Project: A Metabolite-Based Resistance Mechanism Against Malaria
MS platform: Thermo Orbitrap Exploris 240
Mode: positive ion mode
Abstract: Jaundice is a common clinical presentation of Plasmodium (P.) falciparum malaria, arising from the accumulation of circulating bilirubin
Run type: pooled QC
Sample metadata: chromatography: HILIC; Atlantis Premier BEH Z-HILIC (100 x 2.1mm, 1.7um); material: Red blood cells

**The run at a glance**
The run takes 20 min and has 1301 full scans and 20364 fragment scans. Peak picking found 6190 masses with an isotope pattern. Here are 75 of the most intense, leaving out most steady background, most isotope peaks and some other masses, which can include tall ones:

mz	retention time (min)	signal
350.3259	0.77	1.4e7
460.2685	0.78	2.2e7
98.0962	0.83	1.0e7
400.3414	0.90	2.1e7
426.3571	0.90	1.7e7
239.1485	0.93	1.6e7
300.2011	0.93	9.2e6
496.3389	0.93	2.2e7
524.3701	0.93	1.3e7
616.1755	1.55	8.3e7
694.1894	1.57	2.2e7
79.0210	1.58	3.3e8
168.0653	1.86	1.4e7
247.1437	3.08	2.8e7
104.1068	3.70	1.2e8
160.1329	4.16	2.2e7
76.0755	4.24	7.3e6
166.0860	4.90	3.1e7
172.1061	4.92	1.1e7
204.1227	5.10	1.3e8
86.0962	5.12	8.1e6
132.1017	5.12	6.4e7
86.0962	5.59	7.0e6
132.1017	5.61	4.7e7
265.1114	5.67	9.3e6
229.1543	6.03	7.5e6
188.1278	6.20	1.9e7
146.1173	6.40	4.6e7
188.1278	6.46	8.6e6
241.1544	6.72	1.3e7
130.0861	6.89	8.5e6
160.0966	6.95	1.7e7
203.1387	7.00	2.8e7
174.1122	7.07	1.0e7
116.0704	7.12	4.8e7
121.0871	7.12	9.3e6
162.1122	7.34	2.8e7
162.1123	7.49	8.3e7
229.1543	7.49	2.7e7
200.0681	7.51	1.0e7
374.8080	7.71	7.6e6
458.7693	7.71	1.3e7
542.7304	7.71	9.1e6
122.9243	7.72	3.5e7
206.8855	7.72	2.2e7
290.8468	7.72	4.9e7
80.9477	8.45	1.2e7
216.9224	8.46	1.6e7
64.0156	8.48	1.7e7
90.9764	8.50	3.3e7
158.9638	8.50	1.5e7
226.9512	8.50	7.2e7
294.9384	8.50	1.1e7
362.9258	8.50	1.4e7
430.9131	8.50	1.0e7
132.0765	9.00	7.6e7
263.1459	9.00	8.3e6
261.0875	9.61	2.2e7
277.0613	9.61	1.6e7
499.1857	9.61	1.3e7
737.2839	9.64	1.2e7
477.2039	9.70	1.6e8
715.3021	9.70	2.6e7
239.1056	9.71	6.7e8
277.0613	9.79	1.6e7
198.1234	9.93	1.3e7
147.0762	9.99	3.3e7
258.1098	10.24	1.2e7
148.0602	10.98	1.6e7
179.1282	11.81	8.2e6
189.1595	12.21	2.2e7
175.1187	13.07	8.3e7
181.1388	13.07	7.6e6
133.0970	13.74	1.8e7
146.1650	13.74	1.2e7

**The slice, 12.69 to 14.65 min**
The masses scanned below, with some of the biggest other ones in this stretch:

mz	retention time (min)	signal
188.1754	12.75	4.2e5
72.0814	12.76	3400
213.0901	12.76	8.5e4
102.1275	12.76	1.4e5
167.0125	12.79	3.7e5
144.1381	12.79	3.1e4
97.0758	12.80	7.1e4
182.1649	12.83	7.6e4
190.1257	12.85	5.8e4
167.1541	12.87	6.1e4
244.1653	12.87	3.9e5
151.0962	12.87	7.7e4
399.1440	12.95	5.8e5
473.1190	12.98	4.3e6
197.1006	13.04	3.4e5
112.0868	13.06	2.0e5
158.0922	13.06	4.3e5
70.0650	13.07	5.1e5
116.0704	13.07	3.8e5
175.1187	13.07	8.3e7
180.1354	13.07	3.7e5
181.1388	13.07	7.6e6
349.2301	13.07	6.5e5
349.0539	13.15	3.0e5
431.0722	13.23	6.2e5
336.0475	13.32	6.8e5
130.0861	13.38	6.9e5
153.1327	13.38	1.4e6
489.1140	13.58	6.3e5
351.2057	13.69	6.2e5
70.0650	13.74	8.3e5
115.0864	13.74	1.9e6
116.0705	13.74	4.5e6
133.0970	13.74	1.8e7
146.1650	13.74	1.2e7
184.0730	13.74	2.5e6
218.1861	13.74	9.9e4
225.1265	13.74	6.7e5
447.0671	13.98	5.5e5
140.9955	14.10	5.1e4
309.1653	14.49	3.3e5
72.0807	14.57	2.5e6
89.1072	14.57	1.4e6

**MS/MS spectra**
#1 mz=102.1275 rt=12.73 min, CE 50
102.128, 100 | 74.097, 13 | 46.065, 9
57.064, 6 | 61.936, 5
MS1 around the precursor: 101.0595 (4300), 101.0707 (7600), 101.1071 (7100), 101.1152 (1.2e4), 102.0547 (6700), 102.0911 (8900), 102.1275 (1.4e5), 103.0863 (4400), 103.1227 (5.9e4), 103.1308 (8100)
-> Likely formula C6H15N ([M+H]+, ion C6H16N+). Estimated probability 0.84. Class: Organonitrogen compounds.
Peaks:
- 102.128: C6H16N+ (precursor)
- 74.097: C4H12N+ loss of C2H4
- 46.065: C2H8N+ loss of C4H8
Ranked candidates for C6H15N [M+H]+:
- Triethylamine, CCN(CC)CC: 0.48
- hexylamine, CCCCCCN: 0.05
- none of these: 0.47

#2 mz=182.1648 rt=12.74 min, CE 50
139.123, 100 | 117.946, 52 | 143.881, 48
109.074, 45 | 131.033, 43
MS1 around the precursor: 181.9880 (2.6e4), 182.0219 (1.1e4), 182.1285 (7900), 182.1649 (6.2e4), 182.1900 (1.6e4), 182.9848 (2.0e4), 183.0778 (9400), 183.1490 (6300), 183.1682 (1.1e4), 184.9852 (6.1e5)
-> Ion formula C10H20N3+; adduct and structure open. This scan alone may not settle the call. Much of the strong signal is not assigned to this ion. The spectrum may be mixed.

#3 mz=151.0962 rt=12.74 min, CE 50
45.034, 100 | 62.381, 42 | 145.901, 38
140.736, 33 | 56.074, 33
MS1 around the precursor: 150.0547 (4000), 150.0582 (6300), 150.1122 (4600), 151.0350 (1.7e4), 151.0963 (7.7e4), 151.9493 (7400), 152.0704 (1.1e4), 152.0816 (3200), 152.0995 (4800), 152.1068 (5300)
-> Likely formula C6H14O4 ([M+H]+, ion C6H15O4+). Much of the strong signal is not assigned to this ion.

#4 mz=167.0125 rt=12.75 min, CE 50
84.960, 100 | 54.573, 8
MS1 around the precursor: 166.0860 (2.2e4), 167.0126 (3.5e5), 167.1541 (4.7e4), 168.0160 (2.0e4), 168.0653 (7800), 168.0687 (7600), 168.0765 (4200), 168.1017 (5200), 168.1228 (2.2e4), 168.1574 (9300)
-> Likely inorganic or metal-containing ion. This scan alone may not settle the call. Estimated probability 0.78.

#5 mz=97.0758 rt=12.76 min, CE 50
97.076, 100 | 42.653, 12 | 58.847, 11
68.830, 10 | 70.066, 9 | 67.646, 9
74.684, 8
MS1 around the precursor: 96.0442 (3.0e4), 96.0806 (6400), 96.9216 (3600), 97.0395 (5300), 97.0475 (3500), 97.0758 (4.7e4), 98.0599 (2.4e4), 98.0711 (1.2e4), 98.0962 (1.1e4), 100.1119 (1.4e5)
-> Ion formula C5H9N2+; adduct and structure open. This scan alone may not settle the call.

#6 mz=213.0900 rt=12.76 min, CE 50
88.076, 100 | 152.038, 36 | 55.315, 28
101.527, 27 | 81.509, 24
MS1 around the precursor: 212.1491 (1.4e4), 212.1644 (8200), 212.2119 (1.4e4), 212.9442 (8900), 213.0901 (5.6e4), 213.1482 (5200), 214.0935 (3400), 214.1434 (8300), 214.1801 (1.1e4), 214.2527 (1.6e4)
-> Likely formula C6H16N2O4S ([M+H]+, ion C6H17N2O4S+). Estimated probability 0.77.
Peaks:
- 152.038: C4H10NO3S+ loss of C2H7NO
- 88.076: C4H10NO+ loss of C2H7NO3S

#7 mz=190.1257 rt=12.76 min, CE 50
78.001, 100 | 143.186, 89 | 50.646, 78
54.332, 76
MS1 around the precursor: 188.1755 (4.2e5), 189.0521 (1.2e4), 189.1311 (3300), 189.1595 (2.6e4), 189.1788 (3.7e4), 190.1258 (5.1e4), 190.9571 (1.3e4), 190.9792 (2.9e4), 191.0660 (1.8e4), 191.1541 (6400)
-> Ion formula C9H20NOS+; adduct and structure open. This scan alone may not settle the call. Much of the strong signal is not assigned to this ion.

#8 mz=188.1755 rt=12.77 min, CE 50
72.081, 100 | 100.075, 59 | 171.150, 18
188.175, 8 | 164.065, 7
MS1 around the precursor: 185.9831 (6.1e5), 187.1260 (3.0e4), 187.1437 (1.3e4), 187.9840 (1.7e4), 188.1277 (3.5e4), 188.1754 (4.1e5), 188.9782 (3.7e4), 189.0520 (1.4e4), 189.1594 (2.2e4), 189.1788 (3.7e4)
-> Likely N1-Acetylspermidine, CC(=O)NCCCNCCCCN (C9H21N3O, [M+H]+). Estimated probability 0.71. Class: Carboximidic acids and derivatives.
Peaks:
- 188.175: C9H22N3O+ (precursor)
- 171.150: C9H19N2O+ loss of NH3
- 100.075: C5H10NO+ loss of C4H12N2
- 72.081: C4H10N+ loss of C5H12N2O
Ranked candidates for C9H21N3O [M+H]+:
- N1-Acetylspermidine, CC(=O)NCCCNCCCCN: 0.71
- none of these: 0.29

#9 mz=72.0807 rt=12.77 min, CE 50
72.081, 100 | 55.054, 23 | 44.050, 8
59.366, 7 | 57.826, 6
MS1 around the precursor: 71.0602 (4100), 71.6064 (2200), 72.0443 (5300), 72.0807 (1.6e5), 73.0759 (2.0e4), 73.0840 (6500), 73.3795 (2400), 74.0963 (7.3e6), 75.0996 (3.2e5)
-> Appears at about the same time as scan 8, which has this ion among its fragments, so it may be a piece formed before the scan. Without that clue: Likely formula C4H9N ([M+H]+, ion C4H10N+). Estimated probability 0.88.
Peaks:
- 72.081: C4H10N+ (precursor)
- 55.054: C4H7+ loss of NH3
- 44.050: C2H6N+ loss of C2H4
Ranked candidates:
- Pyrrolidine, C1CCNC1 as [M+H]+: 0.22
- 1-aminobutan-2-ol, CCC(O)CN as [M+H-H2O]+: 0.03
- none of these: 0.75

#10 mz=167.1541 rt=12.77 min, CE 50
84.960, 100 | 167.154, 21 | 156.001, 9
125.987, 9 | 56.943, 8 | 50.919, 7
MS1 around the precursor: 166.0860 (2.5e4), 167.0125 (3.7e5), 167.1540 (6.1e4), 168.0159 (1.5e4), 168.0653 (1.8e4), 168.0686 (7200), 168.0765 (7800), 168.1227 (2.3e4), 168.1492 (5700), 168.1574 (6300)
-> Ion formula probably C10H19N2+. Much of the strong signal is not assigned to this ion. The spectrum may be mixed.

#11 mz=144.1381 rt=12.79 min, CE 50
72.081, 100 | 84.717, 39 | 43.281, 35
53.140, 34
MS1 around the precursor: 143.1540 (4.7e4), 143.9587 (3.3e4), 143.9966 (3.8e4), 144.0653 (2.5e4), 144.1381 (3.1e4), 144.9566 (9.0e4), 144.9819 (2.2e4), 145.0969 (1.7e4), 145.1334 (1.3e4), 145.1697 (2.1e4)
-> Ion formula C8H18NO+; adduct and structure open. This scan alone may not settle the call. The spectrum may be mixed.

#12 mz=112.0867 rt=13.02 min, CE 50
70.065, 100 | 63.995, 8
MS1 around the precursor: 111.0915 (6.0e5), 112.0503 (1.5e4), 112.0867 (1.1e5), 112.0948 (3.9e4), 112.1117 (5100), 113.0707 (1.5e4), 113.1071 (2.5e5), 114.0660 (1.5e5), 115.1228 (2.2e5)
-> Ion formula C5H10N3+; adduct and structure open. This scan alone may not settle the call. Estimated probability 0.98.
Peaks:
- 70.065: C4H8N+ loss of CH2N2

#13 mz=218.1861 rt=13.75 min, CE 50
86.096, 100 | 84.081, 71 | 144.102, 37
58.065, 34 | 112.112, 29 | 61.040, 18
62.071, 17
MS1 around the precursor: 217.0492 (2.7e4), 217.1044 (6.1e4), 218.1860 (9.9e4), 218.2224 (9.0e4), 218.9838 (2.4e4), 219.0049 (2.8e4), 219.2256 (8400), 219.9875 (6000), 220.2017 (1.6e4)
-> Likely formula C10H23N3O2 ([M+H]+, ion C10H24N3O2+). Estimated probability 0.85.
Peaks:
- 144.102: C7H14NO2+ loss of C3H10N2
- 112.112: C7H14N+ loss of C3H10N2O2
- 86.096: C5H12N+ loss of C5H12N2O2
- 84.081: C5H10N+ loss of C5H14N2O2
- 58.065: C3H8N+ loss of C7H16N2O2
Ranked candidates for C10H23N3O2 [M+H]+:
- Spermic acid 1, NCCCNCCCCNCCC(=O)O: 0.10
- 3-hydroxypropionyl spermidine, NCCCNCCCCNC(=O)CCO: 0.08
- none of these: 0.82

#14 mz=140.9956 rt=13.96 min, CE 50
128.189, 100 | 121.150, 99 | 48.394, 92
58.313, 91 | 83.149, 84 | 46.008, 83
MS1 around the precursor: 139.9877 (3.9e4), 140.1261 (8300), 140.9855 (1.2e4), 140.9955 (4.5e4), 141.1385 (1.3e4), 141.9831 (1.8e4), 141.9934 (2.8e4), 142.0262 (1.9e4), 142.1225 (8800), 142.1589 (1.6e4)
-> Likely inorganic or metal-containing ion. This scan alone may not settle the call. Estimated probability 0.77.

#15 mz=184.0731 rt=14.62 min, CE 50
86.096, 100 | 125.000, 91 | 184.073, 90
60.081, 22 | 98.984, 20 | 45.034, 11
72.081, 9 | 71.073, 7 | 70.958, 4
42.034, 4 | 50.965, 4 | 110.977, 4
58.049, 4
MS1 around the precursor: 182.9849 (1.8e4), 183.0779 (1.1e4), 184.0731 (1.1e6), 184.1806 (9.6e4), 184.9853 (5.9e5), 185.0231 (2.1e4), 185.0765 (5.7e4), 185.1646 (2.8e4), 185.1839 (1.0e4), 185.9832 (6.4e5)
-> Ion formula C5H15NO4P+; adduct and structure open. Estimated probability 1.00.
Peaks:
- 184.073: C5H15NO4P+ (precursor)
- 125.000: C2H6O4P+ loss of C3H9N
- 98.984: H4O4P+ loss of C5H11N
- 86.096: C5H12N+ loss of H3PO4
- 72.081: C4H10N+ loss of CH5O4P
- 60.081: C3H10N+ loss of C2H5O4P
- 45.034: C2H5O+ loss of C3H10NO3P
- 42.034: C2H4N+

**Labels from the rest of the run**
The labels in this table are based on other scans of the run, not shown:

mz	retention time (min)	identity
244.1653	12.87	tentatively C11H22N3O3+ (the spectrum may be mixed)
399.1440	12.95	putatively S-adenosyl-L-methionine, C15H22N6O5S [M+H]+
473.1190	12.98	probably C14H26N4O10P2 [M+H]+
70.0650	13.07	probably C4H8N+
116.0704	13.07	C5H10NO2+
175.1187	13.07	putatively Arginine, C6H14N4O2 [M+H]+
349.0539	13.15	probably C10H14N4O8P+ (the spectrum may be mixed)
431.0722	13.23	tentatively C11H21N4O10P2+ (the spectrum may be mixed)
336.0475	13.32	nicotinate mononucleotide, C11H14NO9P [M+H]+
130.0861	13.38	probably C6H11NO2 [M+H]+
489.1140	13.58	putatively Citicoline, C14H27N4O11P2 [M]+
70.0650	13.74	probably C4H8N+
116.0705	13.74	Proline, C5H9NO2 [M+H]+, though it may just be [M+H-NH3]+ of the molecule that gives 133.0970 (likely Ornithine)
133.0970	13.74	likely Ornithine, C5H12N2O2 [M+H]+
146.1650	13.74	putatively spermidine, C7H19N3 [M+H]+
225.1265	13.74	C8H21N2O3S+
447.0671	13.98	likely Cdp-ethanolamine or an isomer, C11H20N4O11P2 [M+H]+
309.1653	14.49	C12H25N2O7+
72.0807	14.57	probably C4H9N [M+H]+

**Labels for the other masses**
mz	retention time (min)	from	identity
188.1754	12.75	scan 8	likely N1-Acetylspermidine, C9H21N3O [M+H]+
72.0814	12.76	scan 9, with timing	C4H10N+, probably an in-source fragment of the molecule that gives 188.1754 (likely N1-Acetylspermidine)
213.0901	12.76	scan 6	probably C6H16N2O4S [M+H]+
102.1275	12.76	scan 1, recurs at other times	probably C6H15N [M+H]+ (perhaps background, or a peak's tail)
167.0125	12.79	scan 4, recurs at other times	probably an inorganic or metal-containing ion (perhaps background, or a peak's tail)
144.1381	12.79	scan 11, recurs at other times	probably C8H18NO+ (the spectrum may be mixed) (perhaps background, or a peak's tail)
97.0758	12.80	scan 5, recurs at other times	probably C5H9N2+ (perhaps background, or a peak's tail)
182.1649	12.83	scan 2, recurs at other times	probably C10H20N3+ (the spectrum may be mixed) (perhaps background, or a peak's tail)
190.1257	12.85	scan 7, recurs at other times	probably C9H20NOS+ (the spectrum may be mixed) (perhaps background, or a peak's tail)
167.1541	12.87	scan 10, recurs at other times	tentatively C10H19N2+ (the spectrum may be mixed) (perhaps background, or a peak's tail)
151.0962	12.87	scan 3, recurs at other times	probably C6H14O4 [M+H]+ (the spectrum may be mixed) (perhaps background, or a peak's tail)
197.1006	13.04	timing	probably [M+Na]+ of the molecule that gives 175.1187 (putatively Arginine)
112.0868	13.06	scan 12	probably C5H10N3+
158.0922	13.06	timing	probably [M+H-NH3]+ of the molecule that gives 175.1187 (putatively Arginine)
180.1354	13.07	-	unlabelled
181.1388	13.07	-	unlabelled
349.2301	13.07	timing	probably [2M+H]+ of the molecule that gives 175.1187 (putatively Arginine)
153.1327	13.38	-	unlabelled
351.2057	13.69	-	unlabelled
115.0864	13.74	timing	probably [M+H-H2O]+ of the molecule that gives 133.0970 (likely Ornithine)
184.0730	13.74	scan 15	C5H15NO4P+
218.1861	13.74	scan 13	probably C10H23N3O2 [M+H]+
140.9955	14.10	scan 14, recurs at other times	probably an inorganic or metal-containing ion (perhaps background, or a peak's tail)
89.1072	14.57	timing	probably [M+NH4]+ of the molecule that gives 72.0807 (C4H9N)

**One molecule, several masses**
- At 12.75 min, 2 masses probably come from one molecule, likely N1-Acetylspermidine (C9H21N3O): 188.1754 [M+H]+ and 72.0814 fragment.
- At 13.07 min, 4 masses probably come from one molecule, putatively Arginine (C6H14N4O2): 175.1187 [M+H]+, 197.1006 [M+Na]+, 349.2301 [2M+H]+ and 158.0922 [M+H-NH3]+.
- At 13.74 min, 2 masses probably come from one molecule, likely Ornithine (C5H12N2O2): 133.0970 [M+H]+ and 115.0864 [M+H-H2O]+.
- At 14.57 min, 2 masses probably come from one molecule, C4H9N: 72.0807 [M+H]+ and 89.1072 [M+NH4]+.